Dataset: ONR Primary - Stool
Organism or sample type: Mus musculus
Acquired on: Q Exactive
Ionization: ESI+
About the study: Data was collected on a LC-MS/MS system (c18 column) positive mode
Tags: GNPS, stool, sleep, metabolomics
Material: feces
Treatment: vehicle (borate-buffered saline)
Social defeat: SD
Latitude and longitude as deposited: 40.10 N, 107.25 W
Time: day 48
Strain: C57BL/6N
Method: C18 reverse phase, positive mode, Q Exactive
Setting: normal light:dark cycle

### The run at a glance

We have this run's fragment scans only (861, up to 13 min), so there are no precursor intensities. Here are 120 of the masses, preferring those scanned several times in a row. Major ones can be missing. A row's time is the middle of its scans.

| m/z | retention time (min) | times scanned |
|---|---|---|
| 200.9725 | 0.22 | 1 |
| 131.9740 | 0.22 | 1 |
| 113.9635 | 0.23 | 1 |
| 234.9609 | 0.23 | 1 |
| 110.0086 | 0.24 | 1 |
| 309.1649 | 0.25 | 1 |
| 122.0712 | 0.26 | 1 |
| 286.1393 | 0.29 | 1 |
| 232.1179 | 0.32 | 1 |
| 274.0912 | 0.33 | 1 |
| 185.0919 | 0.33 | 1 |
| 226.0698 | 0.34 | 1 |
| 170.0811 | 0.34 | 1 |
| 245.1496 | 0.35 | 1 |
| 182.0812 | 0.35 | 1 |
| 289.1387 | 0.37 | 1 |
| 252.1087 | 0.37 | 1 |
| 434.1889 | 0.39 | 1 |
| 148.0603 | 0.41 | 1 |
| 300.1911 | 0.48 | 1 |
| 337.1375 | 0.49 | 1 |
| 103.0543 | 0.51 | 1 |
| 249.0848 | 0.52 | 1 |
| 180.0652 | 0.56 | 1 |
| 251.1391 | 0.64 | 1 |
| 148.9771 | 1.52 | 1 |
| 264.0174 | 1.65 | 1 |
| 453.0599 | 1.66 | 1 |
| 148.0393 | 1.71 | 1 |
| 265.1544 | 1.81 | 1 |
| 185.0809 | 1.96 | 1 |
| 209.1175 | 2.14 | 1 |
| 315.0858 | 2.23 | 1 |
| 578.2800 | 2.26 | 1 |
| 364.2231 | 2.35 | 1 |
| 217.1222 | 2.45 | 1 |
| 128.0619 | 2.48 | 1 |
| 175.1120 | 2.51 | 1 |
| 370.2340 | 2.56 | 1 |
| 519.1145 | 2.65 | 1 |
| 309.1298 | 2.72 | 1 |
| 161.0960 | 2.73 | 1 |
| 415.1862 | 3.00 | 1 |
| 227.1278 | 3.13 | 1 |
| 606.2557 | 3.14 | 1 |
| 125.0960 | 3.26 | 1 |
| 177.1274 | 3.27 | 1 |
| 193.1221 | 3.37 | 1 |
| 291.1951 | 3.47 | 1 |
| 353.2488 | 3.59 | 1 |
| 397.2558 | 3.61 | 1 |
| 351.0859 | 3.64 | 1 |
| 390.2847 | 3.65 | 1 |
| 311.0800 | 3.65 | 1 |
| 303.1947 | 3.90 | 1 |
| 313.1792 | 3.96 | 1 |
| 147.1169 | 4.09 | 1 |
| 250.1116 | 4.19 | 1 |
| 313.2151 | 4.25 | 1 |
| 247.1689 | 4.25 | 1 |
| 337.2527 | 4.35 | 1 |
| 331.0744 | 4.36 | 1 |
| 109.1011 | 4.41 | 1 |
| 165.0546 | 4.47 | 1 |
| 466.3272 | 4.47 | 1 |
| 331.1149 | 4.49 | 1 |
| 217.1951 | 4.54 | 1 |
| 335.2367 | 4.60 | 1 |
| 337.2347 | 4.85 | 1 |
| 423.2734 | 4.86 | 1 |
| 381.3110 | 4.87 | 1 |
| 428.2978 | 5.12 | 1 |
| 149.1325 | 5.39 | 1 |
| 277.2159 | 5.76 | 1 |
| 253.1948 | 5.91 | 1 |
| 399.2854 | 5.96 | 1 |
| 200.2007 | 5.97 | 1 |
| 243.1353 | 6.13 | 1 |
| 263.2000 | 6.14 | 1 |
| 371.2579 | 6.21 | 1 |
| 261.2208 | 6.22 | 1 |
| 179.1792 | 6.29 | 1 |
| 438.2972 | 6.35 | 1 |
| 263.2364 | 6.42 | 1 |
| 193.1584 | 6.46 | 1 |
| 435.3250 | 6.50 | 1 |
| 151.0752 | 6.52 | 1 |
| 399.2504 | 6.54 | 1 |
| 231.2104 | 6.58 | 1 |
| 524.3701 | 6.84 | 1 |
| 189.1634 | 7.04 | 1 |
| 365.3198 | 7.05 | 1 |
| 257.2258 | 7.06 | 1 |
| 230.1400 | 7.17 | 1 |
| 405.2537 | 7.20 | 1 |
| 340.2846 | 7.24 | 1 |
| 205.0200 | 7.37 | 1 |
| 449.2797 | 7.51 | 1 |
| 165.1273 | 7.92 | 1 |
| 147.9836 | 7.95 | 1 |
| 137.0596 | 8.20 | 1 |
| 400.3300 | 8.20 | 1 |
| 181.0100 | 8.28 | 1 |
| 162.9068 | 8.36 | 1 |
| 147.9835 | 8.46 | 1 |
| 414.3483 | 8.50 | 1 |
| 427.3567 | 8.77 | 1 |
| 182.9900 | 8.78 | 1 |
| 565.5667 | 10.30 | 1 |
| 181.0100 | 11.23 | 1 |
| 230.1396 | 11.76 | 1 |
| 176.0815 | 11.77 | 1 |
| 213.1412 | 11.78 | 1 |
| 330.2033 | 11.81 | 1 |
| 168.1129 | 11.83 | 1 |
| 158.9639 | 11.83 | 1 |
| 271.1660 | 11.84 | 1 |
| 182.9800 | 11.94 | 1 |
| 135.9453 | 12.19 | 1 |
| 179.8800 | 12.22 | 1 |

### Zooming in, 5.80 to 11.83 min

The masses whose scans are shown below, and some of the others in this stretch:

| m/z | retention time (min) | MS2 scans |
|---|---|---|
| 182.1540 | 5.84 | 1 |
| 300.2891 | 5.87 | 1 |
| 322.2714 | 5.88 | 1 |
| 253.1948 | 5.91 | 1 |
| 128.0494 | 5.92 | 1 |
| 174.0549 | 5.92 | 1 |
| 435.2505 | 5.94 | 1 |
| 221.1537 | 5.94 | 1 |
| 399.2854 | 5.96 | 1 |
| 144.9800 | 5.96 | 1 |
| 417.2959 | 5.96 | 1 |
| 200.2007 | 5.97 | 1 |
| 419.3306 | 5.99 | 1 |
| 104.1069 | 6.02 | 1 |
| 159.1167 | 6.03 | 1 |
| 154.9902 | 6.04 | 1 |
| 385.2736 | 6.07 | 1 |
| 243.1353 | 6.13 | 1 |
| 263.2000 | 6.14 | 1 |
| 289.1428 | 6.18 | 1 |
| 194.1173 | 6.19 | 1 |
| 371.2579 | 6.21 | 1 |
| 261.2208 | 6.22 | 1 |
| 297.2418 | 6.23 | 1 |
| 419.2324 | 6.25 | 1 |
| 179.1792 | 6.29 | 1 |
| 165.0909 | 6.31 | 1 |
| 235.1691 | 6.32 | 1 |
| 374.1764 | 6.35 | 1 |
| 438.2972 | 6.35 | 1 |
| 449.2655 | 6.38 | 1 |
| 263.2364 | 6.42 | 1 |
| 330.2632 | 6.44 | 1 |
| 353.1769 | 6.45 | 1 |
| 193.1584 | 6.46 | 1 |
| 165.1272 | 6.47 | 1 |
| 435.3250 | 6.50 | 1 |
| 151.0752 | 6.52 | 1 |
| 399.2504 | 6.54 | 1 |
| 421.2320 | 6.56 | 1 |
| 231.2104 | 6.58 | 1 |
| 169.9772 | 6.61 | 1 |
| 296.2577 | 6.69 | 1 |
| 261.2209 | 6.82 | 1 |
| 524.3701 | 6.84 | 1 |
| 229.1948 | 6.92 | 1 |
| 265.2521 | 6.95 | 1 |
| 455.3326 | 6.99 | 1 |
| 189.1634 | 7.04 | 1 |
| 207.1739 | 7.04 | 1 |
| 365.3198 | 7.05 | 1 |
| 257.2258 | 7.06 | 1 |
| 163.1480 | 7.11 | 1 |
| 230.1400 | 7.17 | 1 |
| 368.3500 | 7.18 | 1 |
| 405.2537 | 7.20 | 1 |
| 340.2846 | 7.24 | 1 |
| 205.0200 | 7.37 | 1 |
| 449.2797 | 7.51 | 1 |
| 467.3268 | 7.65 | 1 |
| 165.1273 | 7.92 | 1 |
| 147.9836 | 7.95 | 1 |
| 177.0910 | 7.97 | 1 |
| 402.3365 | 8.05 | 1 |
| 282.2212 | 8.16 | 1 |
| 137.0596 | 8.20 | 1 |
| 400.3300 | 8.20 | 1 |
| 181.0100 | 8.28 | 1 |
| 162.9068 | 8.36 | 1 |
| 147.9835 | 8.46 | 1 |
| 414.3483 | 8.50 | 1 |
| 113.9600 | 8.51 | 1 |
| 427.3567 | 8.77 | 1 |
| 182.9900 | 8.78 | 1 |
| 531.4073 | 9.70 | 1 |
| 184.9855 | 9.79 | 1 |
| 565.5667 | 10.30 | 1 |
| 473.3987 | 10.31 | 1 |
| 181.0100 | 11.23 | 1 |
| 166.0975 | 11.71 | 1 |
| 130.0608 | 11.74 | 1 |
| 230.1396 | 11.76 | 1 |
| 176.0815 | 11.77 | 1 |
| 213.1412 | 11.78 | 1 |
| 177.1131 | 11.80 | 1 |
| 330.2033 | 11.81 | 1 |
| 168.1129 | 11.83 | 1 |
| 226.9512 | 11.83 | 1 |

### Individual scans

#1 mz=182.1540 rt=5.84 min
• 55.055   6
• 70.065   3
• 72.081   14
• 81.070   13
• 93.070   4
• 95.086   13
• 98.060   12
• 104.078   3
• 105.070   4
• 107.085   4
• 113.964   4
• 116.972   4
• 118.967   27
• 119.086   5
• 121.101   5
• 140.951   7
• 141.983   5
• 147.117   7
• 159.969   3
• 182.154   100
Likely formula C11H19NO ([M+H]+, ion C11H20NO+).
Assigned peaks:
m/z 182.154 C11H20NO+ (precursor)
m/z 147.117 C11H15+ (loss of H2O + NH3)
m/z 121.101 C9H13+ (loss of C2H7NO)
m/z 119.086 C9H11+
m/z 107.085 C8H11+ (loss of C3H9NO)
m/z 105.070 C8H9+
m/z 98.060 C5H8NO+ (loss of C6H12)
m/z 95.086 C7H11+ (loss of C4H9NO)
m/z 93.070 C7H9+ (loss of C4H11NO)
m/z 81.070 C6H9+
m/z 72.081 C4H10N+
m/z 70.065 C4H8N+
m/z 55.055 C4H7+

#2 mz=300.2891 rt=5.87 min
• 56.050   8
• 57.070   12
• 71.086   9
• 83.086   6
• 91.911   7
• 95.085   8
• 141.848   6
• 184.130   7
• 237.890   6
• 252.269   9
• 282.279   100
The ion is C18H38NO2+.
Assigned peaks:
m/z 282.279 C18H36NO+ (loss of H2O)
m/z 252.269 C17H34N+ (loss of CH4O2)
m/z 83.086 C6H11+
m/z 71.086 C5H11+
m/z 57.070 C4H9+
m/z 56.050 C3H6N+

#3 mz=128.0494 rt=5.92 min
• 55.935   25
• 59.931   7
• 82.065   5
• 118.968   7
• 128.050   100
Best ion formula, uncertain: C9H6N+. This ion alone may not settle the call.

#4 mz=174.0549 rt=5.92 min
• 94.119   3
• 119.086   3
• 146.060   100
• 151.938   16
Likely formula C10H7NO2 ([M+H]+, ion C10H8NO2+).
Possible structures for C10H7NO2 [M+H]+ (probability):
2-quinolinecarboxylic acid, O=C(O)c1ccc2ccccc2n1 (0.11)
N-Phenylmaleimide, O=C1C=CC(=O)N1c1ccccc1 (0.04)
not listed (0.85)
Assigned peaks:
m/z 146.060 C9H8NO+ (loss of CO)

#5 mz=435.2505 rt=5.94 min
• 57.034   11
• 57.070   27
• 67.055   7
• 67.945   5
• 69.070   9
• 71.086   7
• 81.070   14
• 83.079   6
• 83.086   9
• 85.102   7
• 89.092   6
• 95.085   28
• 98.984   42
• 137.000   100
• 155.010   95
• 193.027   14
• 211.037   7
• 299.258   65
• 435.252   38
A weak lead: LPG 15:0, C21H43O9P, [M+H-2H2O]+.
Assigned peaks:
m/z 435.252 C21H40O7P+ (precursor)
m/z 299.258 C18H35O3+
m/z 211.037 C6H12O6P+
m/z 193.027 C6H10O5P+
m/z 155.010 C3H8O5P+
m/z 137.000 C3H6O4P+
m/z 98.984 H4O4P+
m/z 95.085 C7H11+
m/z 85.102 C6H13+
m/z 83.086 C6H11+
m/z 81.070 C6H9+
m/z 71.086 C5H11+
m/z 69.070 C5H9+
m/z 67.055 C5H7+
m/z 57.070 C4H9+
m/z 57.034 C3H5O+

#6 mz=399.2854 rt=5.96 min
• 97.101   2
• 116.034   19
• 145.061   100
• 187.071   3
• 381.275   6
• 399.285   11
The ion is C21H39N2O5+. Class: Carboxylic acids and derivatives.
Assigned peaks:
m/z 399.285 C21H39N2O5+ (precursor)
m/z 381.275 C21H37N2O4+ (loss of H2O)
m/z 145.061 C5H9N2O3+
m/z 116.034 C4H6NO3+

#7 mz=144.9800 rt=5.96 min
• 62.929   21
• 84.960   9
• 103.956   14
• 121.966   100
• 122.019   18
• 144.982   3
Reads as inorganic or metal-containing ion.

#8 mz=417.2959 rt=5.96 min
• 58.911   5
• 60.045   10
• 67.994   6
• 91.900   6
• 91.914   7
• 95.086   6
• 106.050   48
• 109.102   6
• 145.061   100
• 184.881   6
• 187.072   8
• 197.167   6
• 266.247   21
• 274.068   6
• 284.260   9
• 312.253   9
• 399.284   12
Likely formula C21H40N2O6 ([M+H]+, ion C21H41N2O6+). Class: Carboxylic acids and derivatives. This scan alone may not settle the call.
Possible structures for C21H40N2O6 [M+H]+ (probability):
CCCCCCCCCCCCCC(O)CC(=O)NCC(=O)NC(CO)C(=O)O (in silico) (0.12)
CC(C)CCCCCCCCCCC(O)CC(=O)NCC(=O)NC(CO)C(=O)O (in silico) (0.05)
not listed (0.83)
Assigned peaks:
m/z 399.284 C21H39N2O5+ (loss of H2O)
m/z 312.253 C18H34NO3+
m/z 266.247 C17H32NO+
m/z 187.072 C7H11N2O4+
m/z 145.061 C5H9N2O3+
m/z 109.102 C8H13+
m/z 106.050 C3H8NO3+
m/z 95.086 C7H11+
m/z 60.045 C2H6NO+

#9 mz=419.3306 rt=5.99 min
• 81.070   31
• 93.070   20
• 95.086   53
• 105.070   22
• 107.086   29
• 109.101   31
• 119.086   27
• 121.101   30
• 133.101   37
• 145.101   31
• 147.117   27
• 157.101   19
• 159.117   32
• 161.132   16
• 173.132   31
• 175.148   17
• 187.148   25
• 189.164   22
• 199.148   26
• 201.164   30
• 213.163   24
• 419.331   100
Best ion formula, uncertain: C30H43O+.
Assigned peaks:
m/z 419.331 C30H43O+ (precursor)
m/z 213.163 C16H21+
m/z 201.164 C15H21+
m/z 199.148 C15H19+
m/z 189.164 C14H21+
m/z 187.148 C14H19+
m/z 175.148 C13H19+
m/z 173.132 C13H17+
m/z 161.132 C12H17+
m/z 159.117 C12H15+
m/z 157.101 C12H13+
m/z 147.117 C11H15+
m/z 145.101 C11H13+
m/z 133.101 C10H13+
m/z 121.101 C9H13+
m/z 119.086 C9H11+
m/z 109.101 C8H13+
m/z 107.086 C8H11+
m/z 105.070 C8H9+
m/z 95.086 C7H11+
m/z 93.070 C7H9+
m/z 81.070 C6H9+

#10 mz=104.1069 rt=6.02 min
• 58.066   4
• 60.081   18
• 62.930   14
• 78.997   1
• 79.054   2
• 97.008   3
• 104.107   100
Tentatively Choline, C[N+](C)(C)CCO (C5H14NO, [M]+).
Possible structures for C5H14NO [M]+ (probability):
Choline, C[N+](C)(C)CCO (0.57)
not listed (0.43)
Assigned peaks:
m/z 104.107 C5H14NO+ (precursor)
m/z 60.081 C3H10N+ (loss of C2H4O)
m/z 58.066 C3H8N+ (loss of C2H6O)

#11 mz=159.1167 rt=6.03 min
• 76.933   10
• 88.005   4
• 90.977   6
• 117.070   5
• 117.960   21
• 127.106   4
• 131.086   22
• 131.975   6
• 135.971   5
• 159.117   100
The ion is C12H15+. This scan alone may not settle the call.

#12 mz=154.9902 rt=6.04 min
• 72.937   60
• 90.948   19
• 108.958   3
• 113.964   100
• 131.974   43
Reads as inorganic or metal-containing ion.

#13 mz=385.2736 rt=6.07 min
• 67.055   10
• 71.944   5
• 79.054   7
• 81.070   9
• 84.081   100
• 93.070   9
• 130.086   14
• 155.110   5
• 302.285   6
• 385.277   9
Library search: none. Formula: undetermined. Small ions: 130.086 C6H12NO2+, 93.070 C7H9+, 84.081 C5H10N+, 81.070 C6H9+, 79.054 C6H7+, 67.055 C5H7+. Commonly read as 84.081 (lysine or pipecolate immonium), though other structures fit.

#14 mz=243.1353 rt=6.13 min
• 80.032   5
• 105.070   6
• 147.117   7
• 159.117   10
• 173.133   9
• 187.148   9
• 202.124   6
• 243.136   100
Likely formula C14H20O2 ([M+Na]+, ion C14H20NaO2+).
Possible structures for C14H20O2 [M+Na]+ (probability):
2-Phenylethyl hexanoate, CCCCCC(=O)OCCc1ccccc1 (0.16)
1,5-Epoxy-nor-ketoguaia-11-ene, C=C(C)C1CCC(=O)C23CCC(C)C2(C1)O3 (0.03)
not listed (0.81)
Assigned peaks:
m/z 243.136 C14H20NaO2+ (precursor)
m/z 173.133 C13H17+ (loss of CH3NaO2)
m/z 159.117 C12H15+ (loss of C2H5NaO2)
m/z 147.117 C11H15+ (loss of C3H5NaO2)
m/z 105.070 C8H9+

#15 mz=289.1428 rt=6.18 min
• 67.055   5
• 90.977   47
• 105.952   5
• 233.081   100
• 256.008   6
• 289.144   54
The ion is C17H21O4+.
Possible structures for C17H20O4 [M+H]+ (probability):
CCCc1cc(=O)oc2cc(O)c3c(c12)OC(C)(C)CC3 (0.07)
CCc1cc(=O)oc2c3c(cc(OC)c12)OC(C)(C)CC3 (0.05)
2,6-dimethoxy-5-methyl-3-(3-methylbut-2-enyl)chromen-4-one, COc1ccc2oc(OC)c(CC=C(C)C)c(=O)c2c1C (0.04)
not listed (0.84)
Assigned peaks:
m/z 289.144 C17H21O4+ (precursor)
m/z 233.081 C13H13O4+ (loss of C4H8)
m/z 67.055 C5H7+

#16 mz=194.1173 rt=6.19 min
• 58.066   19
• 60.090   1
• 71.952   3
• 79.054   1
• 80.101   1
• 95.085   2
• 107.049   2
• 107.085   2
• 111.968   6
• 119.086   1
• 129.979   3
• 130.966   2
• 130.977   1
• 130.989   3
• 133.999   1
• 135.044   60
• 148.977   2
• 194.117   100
Tentatively (4-carboxyphenyl)methyl-trimethylazanium, C[N+](C)(C)Cc1ccc(C(=O)O)cc1 (C11H16NO2, [M]+).
Possible structures for C11H16NO2 [M]+ (probability):
(4-carboxyphenyl)methyl-trimethylazanium, C[N+](C)(C)Cc1ccc(C(=O)O)cc1 (0.56)
(3-carboxyphenyl)methyl-trimethylazanium, C[N+](C)(C)Cc1cccc(C(=O)O)c1 (0.06)
not listed (0.38)
Assigned peaks:
m/z 194.117 C11H16NO2+ (precursor)
m/z 135.044 C8H7O2+ (loss of C3H9N)
m/z 58.066 C3H8N+

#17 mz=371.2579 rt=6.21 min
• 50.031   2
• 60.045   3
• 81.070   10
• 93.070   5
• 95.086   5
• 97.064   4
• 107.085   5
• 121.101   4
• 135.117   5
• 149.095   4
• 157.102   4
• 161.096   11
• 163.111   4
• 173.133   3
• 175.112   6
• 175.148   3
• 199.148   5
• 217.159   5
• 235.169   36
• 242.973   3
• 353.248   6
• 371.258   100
[M+H]+ of C24H34O3, probably 3-oxochola-4,6-dien-24-oate, CC(CCC(=O)O)C1CCC2C3C=CC4=CC(=O)CCC4(C)C3CCC12C. Class: Steroids and steroid derivatives.
Possible structures for C24H34O3 [M+H]+ (probability):
3-oxochola-4,6-dien-24-oate, CC(CCC(=O)O)C1CCC2C3C=CC4=CC(=O)CCC4(C)C3CCC12C (0.84)
not listed (0.16)
Assigned peaks:
m/z 371.258 C24H35O3+ (precursor)
m/z 353.248 C24H33O2+ (loss of H2O)
m/z 235.169 C15H23O2+
m/z 217.159 C15H21O+
m/z 199.148 C15H19+
m/z 175.148 C13H19+
m/z 175.112 C12H15O+
m/z 173.133 C13H17+
m/z 161.096 C11H13O+
m/z 157.102 C12H13+
m/z 135.117 C10H15+
m/z 121.101 C9H13+
m/z 107.085 C8H11+
m/z 97.064 C6H9O+
m/z 95.086 C7H11+
m/z 93.070 C7H9+
m/z 81.070 C6H9+

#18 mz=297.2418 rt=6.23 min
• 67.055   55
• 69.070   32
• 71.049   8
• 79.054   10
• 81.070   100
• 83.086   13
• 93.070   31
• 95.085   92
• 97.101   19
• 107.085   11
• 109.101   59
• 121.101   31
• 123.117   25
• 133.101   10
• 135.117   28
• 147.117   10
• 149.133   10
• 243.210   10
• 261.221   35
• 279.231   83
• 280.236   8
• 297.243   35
A weak lead: FA 18:1;O2, C18H34O4, [M+H-H2O]+.
Assigned peaks:
m/z 297.243 C18H33O3+ (precursor)
m/z 279.231 C18H31O2+ (loss of H2O)
m/z 261.221 C18H29O+ (loss of 2 H2O)
m/z 243.210 C18H27+ (loss of 3 H2O)
m/z 149.133 C11H17+
m/z 147.117 C11H15+
m/z 135.117 C10H15+
m/z 133.101 C10H13+
m/z 123.117 C9H15+
m/z 121.101 C9H13+
m/z 109.101 C8H13+
m/z 107.085 C8H11+
m/z 97.101 C7H13+
m/z 95.085 C7H11+
m/z 93.070 C7H9+
m/z 83.086 C6H11+
m/z 81.070 C6H9+
m/z 79.054 C6H7+
m/z 71.049 C4H7O+
m/z 69.070 C5H9+
m/z 67.055 C5H7+

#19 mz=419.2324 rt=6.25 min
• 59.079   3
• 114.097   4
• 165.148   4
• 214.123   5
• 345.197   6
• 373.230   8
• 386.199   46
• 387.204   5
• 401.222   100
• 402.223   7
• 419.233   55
The ion is C26H31N2O3+.
Assigned peaks:
m/z 419.233 C26H31N2O3+ (precursor)
m/z 401.222 C26H29N2O2+ (loss of H2O)
m/z 386.199 C25H26N2O2+•
m/z 345.197 C23H25N2O+ (loss of C3H6O2)
m/z 214.123 C14H16NO+

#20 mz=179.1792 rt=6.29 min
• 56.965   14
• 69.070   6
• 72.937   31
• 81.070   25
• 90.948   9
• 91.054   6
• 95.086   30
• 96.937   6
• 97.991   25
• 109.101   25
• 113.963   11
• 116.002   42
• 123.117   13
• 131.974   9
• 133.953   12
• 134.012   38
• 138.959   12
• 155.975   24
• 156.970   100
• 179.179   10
The ion is C13H23+. This scan alone may not settle the call. Much of the strong signal is not assigned to this ion.

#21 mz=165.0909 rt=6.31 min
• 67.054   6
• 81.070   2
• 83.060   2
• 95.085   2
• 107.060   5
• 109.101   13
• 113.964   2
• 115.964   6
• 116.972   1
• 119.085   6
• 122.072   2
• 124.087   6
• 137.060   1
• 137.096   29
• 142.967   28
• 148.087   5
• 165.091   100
Tentatively Duroquinone, CC1=C(C)C(=O)C(C)=C(C)C1=O (C10H12O2, [M+H]+).
Possible structures for C10H12O2 [M+H]+ (probability):
Duroquinone, CC1=C(C)C(=O)C(C)=C(C)C1=O (0.63)
CC1=C2CCC(C)C=C2OC1=O (0.04)
not listed (0.33)
Assigned peaks:
m/z 165.091 C10H13O2+ (precursor)
m/z 137.096 C9H13O+ (loss of CO)
m/z 137.060 C8H9O2+ (loss of C2H4)
m/z 119.085 C9H11+ (loss of CH2O2)
m/z 109.101 C8H13+ (loss of C2O2)
m/z 95.085 C7H11+ (loss of C3H2O2)
m/z 81.070 C6H9+ (loss of C4H4O2)
m/z 67.054 C5H7+ (loss of C5H6O2)

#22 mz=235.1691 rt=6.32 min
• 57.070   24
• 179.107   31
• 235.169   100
[M+H]+ of C15H22O2, probably 3,5-Ditert-butyl-4-hydroxybenzaldehyde, CC(C)(C)c1cc(C=O)cc(C(C)(C)C)c1O.
Possible structures for C15H22O2 [M+H]+ (probability):
3,5-Ditert-butyl-4-hydroxybenzaldehyde, CC(C)(C)c1cc(C=O)cc(C(C)(C)C)c1O (0.75)
3,5-Di-tert-butylsalicylaldehyde, CC(C)(C)c1cc(C=O)c(O)c(C(C)(C)C)c1 (0.18)
not listed (0.07)
Assigned peaks:
m/z 235.169 C15H23O2+ (precursor)
m/z 179.107 C11H15O2+ (*c1cc(C=O)cc(C(C)(C)C)c1O)
m/z 57.070 C4H9+ (*C(C)(C)C)

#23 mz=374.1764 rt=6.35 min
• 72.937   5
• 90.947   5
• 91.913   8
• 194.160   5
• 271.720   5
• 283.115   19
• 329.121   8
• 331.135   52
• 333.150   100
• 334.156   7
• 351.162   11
Reads as metal adduct ion.

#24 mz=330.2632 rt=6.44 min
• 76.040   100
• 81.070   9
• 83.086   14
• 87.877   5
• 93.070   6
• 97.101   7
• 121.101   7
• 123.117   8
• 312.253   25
Likely formula C18H35NO4 ([M+H]+, ion C18H36NO4+). Class: Carboxylic acids and derivatives.
Possible structures for C18H35NO4 [M+H]+ (probability):
3-hydroxyhexadecanoyl glycine, CCCCCCCCCCCCCC(O)CC(=O)NCC(=O)O (0.22)
O=C(O)CNC(=O)CCCCCCCCCCCCCCCO (in silico) (0.07)
not listed (0.71)
Assigned peaks:
m/z 312.253 C18H34NO3+ (loss of H2O)
m/z 123.117 C9H15+
m/z 121.101 C9H13+
m/z 97.101 C7H13+
m/z 93.070 C7H9+
m/z 83.086 C6H11+
m/z 81.070 C6H9+
m/z 76.040 C2H6NO2+

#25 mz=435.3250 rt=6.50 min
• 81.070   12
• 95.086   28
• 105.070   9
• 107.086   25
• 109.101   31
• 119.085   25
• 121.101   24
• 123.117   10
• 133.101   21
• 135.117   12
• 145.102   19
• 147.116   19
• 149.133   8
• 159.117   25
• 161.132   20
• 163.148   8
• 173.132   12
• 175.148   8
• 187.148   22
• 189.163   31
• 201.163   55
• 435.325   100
The ion is C30H43O2+.
Assigned peaks:
m/z 435.325 C30H43O2+ (precursor)
m/z 201.163 C15H21+
m/z 189.163 C14H21+
m/z 187.148 C14H19+
m/z 175.148 C13H19+
m/z 173.132 C13H17+
m/z 163.148 C12H19+
m/z 161.132 C12H17+
m/z 159.117 C12H15+
m/z 149.133 C11H17+
m/z 147.116 C11H15+
m/z 145.102 C11H13+
m/z 135.117 C10H15+
m/z 133.101 C10H13+
m/z 123.117 C9H15+
m/z 121.101 C9H13+
m/z 119.085 C9H11+
m/z 109.101 C8H13+
m/z 107.086 C8H11+
m/z 105.070 C8H9+
m/z 95.086 C7H11+
m/z 81.070 C6H9+

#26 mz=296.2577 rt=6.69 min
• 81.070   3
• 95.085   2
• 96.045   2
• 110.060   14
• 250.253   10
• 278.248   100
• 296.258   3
Likely formula C18H33NO2 ([M+H]+, ion C18H34NO2+).
Assigned peaks:
m/z 296.258 C18H34NO2+ (precursor)
m/z 278.248 C18H32NO+ (loss of H2O)
m/z 250.253 C17H32N+ (loss of CH2O2)
m/z 110.060 C6H8NO+

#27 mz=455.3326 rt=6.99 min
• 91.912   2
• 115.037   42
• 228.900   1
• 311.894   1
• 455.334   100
The ion is C24H48NaO6+. This scan alone may not settle the call.
Assigned peaks:
m/z 455.334 C24H48NaO6+ (precursor)
m/z 115.037 C3H8NaO3+

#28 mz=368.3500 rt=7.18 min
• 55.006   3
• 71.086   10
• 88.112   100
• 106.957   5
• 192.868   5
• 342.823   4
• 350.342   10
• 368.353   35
Likely formula C23H45NO2 ([M+H]+, ion C23H46NO2+).
Assigned peaks:
m/z 368.353 C23H46NO2+ (precursor)
m/z 350.342 C23H44NO+ (loss of H2O)
m/z 88.112 C5H14N+
m/z 71.086 C5H11+

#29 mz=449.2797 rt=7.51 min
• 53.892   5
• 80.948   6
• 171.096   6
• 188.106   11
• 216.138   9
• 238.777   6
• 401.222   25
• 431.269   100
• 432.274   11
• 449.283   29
The ion is C28H37N2O3+.
Assigned peaks:
m/z 449.283 C28H37N2O3+ (precursor)
m/z 431.269 C28H35N2O2+ (loss of H2O)
m/z 401.222 C26H29N2O2+
m/z 216.138 C14H18NO+
m/z 188.106 C12H14NO+

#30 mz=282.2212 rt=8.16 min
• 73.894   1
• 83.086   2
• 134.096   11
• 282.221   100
Likely formula C20H27N ([M+H]+, ion C20H28N+).
Assigned peaks:
m/z 282.221 C20H28N+ (precursor)
m/z 134.096 C9H12N+
m/z 83.086 C6H11+

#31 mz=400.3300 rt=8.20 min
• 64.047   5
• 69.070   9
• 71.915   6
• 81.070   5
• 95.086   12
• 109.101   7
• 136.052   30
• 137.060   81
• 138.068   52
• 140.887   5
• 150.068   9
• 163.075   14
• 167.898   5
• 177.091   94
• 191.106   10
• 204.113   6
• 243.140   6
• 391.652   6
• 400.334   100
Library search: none. Formula: undetermined. Small ions: 109.101 C8H13+, 95.086 C7H11+, 81.070 C6H9+, 69.070 C5H9+.

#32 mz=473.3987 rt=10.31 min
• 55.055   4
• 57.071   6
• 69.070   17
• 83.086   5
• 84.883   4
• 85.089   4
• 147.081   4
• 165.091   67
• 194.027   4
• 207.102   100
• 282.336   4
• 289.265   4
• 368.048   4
Likely formula C31H52O3 ([M+H]+, ion C31H53O3+).
Possible structures for C31H52O3 [M+H]+ (probability):
alpha-TOCHOPHERYL ACETATE, CC(=O)Oc1c(C)c(C)c2c(c1C)CCC(C)(CCCC(C)CCCC(C)CCCC(C)C)O2 (0.17)
CCC1COc2c(C)c(C)c(OC(C)=O)c(C)c2C1CCC(C)CCCC(C)CCCC(C)C (0.05)
CC(=O)Oc1c(C)c(C)c2c(c1C)CC(C)(C)C(CCC(C)CCCC(C)CCCC(C)C)O2 (0.05)
CCCCCCCCCCCCCCCCC1(C)CCc2c(C)c(OC(C)=O)c(C)c(C)c2O1 (0.04)
Cc1c(C)c2c(c(C)c1OCC=O)CCC(C)(CCCC(C)CCCC(C)CCCC(C)C)O2 (0.04)
not listed (0.65)
Assigned peaks:
m/z 207.102 C12H15O3+
m/z 165.091 C10H13O2+
m/z 147.081 C10H11O+
m/z 83.086 C6H11+
m/z 69.070 C5H9+
m/z 57.071 C4H9+

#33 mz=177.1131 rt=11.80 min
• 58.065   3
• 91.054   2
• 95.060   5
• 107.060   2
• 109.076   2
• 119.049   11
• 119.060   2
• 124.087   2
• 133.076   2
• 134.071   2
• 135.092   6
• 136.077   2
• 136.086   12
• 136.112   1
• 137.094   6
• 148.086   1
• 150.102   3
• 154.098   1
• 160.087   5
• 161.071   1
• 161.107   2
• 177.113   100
The ion is C9H13N4+.
Assigned peaks:
m/z 177.113 C9H13N4+ (precursor)
m/z 160.087 C9H10N3+ (loss of NH3)
m/z 150.102 C8H12N3+ (loss of HCN)
m/z 148.086 C8H10N3+ (loss of CH3N)
m/z 137.094 C7H11N3+•
m/z 136.086 C7H10N3+ (loss of C2H3N)
m/z 135.092 C8H11N2+ (loss of CH2N2)
m/z 134.071 C7H8N3+ (loss of C2H5N)
m/z 133.076 C8H9N2+ (loss of CH4N2)
m/z 124.087 C6H10N3+ (loss of C3H3N)
m/z 119.060 C7H7N2+ (loss of C2H6N2)
m/z 109.076 C6H9N2+ (loss of C3H4N2)
m/z 107.060 C6H7N2+ (loss of C3H6N2)
m/z 95.060 C5H7N2+ (loss of C4H6N2)
m/z 91.054 C7H7+ (loss of C2H6N4)
m/z 58.065 C3H8N+

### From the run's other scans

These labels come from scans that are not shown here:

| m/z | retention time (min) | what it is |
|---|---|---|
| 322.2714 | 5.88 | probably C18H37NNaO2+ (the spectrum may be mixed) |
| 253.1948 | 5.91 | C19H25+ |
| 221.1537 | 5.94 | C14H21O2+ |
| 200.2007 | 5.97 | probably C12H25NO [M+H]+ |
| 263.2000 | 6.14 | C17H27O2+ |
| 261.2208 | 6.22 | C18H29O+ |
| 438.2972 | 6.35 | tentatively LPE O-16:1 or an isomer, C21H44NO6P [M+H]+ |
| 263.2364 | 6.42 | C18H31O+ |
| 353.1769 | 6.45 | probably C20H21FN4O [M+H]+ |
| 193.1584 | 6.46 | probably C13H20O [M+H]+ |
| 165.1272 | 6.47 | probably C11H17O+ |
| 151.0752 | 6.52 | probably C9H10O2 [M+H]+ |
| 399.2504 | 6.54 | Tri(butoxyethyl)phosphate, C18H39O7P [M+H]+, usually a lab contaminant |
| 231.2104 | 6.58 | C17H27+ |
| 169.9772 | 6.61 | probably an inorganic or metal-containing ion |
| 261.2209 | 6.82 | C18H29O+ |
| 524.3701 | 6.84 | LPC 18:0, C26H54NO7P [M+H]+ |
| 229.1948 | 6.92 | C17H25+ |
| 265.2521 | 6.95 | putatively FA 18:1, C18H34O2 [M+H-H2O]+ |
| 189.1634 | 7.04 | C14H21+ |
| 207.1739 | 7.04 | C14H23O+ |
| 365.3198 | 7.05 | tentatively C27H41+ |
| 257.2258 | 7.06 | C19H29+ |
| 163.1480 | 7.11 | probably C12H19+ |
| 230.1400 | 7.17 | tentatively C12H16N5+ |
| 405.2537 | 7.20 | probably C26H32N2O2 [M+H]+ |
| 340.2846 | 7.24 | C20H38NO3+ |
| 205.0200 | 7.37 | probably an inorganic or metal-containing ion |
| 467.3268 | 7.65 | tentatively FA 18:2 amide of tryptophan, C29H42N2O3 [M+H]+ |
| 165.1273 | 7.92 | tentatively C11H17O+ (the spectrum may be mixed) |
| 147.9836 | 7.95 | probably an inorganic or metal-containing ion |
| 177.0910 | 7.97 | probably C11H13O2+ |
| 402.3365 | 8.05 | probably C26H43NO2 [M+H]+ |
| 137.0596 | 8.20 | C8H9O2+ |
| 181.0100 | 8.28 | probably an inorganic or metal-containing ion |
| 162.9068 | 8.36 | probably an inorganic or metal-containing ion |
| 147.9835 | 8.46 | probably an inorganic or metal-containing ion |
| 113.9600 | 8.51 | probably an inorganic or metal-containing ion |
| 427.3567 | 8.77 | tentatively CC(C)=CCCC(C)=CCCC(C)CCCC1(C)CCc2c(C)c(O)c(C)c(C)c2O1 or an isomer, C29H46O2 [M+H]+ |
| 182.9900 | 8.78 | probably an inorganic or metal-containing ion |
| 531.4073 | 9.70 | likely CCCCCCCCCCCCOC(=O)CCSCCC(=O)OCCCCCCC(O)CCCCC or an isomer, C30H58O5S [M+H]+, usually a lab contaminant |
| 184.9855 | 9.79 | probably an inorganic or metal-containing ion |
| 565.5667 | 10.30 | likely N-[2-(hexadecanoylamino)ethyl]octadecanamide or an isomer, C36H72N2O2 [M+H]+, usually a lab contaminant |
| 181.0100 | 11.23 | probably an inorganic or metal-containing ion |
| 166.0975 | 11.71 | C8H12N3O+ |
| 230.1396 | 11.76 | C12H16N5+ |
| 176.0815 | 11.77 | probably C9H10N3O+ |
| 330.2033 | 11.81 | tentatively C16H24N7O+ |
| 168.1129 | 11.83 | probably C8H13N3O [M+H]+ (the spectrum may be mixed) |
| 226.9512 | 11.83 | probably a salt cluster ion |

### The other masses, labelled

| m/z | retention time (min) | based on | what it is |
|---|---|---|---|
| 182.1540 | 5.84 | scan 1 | probably C11H19NO [M+H]+ |
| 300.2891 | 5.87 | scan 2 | C18H38NO2+ |
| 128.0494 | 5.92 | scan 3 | tentatively C9H6N+ |
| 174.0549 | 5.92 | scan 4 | probably C10H7NO2 [M+H]+ |
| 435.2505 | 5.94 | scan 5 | tentatively LPG 15:0, C21H43O9P [M+H-2H2O]+ |
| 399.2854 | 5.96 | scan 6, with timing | probably [M+H-H2O]+ of the molecule that gives 417.2959 (C21H40N2O6) |
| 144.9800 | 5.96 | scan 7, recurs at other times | probably an inorganic or metal-containing ion (perhaps background, or a peak's tail) |
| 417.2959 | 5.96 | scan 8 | probably C21H40N2O6 [M+H]+ |
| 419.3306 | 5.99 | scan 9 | tentatively C30H43O+ |
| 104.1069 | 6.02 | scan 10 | tentatively Choline, C5H14NO [M]+ |
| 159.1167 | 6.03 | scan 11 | probably C12H15+ |
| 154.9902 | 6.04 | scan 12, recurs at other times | probably an inorganic or metal-containing ion (perhaps background, or a peak's tail) |
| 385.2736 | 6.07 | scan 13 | unknown |
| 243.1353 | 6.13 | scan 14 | probably C14H20O2 [M+Na]+ |
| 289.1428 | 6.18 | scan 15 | C17H21O4+ |
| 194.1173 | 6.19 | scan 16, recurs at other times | tentatively (4-carboxyphenyl)methyl-trimethylazanium, C11H16NO2 [M]+, usually a lab contaminant (perhaps background, or a peak's tail) |
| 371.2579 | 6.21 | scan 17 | likely 3-oxochola-4,6-dien-24-oate, C24H34O3 [M+H]+ |
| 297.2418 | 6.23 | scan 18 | tentatively FA 18:1;O2, C18H34O4 [M+H-H2O]+ |
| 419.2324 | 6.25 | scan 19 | C26H31N2O3+ |
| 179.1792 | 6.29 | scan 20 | probably C13H23+ (the spectrum may be mixed) |
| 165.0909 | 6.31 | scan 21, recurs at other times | tentatively Duroquinone, C10H12O2 [M+H]+ (perhaps background, or a peak's tail) |
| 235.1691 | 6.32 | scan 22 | likely 3,5-Ditert-butyl-4-hydroxybenzaldehyde, C15H22O2 [M+H]+, usually a lab contaminant |
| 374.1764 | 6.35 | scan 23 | probably a metal adduct ion |
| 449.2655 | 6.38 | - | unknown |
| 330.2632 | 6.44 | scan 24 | probably C18H35NO4 [M+H]+ |
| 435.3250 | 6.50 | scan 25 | C30H43O2+ |
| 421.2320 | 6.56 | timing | probably [M+Na]+ of the molecule that gives 399.2504 (Tri(butoxyethyl)phosphate), usually a lab contaminant |
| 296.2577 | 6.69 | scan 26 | probably C18H33NO2 [M+H]+ |
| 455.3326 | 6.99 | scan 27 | probably C24H48NaO6+ |
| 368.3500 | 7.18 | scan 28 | probably C23H45NO2 [M+H]+ |
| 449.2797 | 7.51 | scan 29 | C28H37N2O3+ |
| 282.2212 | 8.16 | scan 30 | probably C20H27N [M+H]+ |
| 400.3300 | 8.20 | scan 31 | unknown |
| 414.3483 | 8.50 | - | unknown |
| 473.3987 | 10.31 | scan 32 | probably C31H52O3 [M+H]+ |
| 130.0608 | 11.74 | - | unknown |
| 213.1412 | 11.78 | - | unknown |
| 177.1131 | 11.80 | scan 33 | C9H13N4+ |

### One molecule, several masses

- At 5.96 min, 2 masses probably come from one molecule, C21H40N2O6: 417.2959 [M+H]+ and 399.2854 [M+H-H2O]+.
- At 6.54 min, 2 masses probably come from one molecule, Tri(butoxyethyl)phosphate (C18H39O7P), usually a lab contaminant: 399.2504 [M+H]+ and 421.2320 [M+Na]+.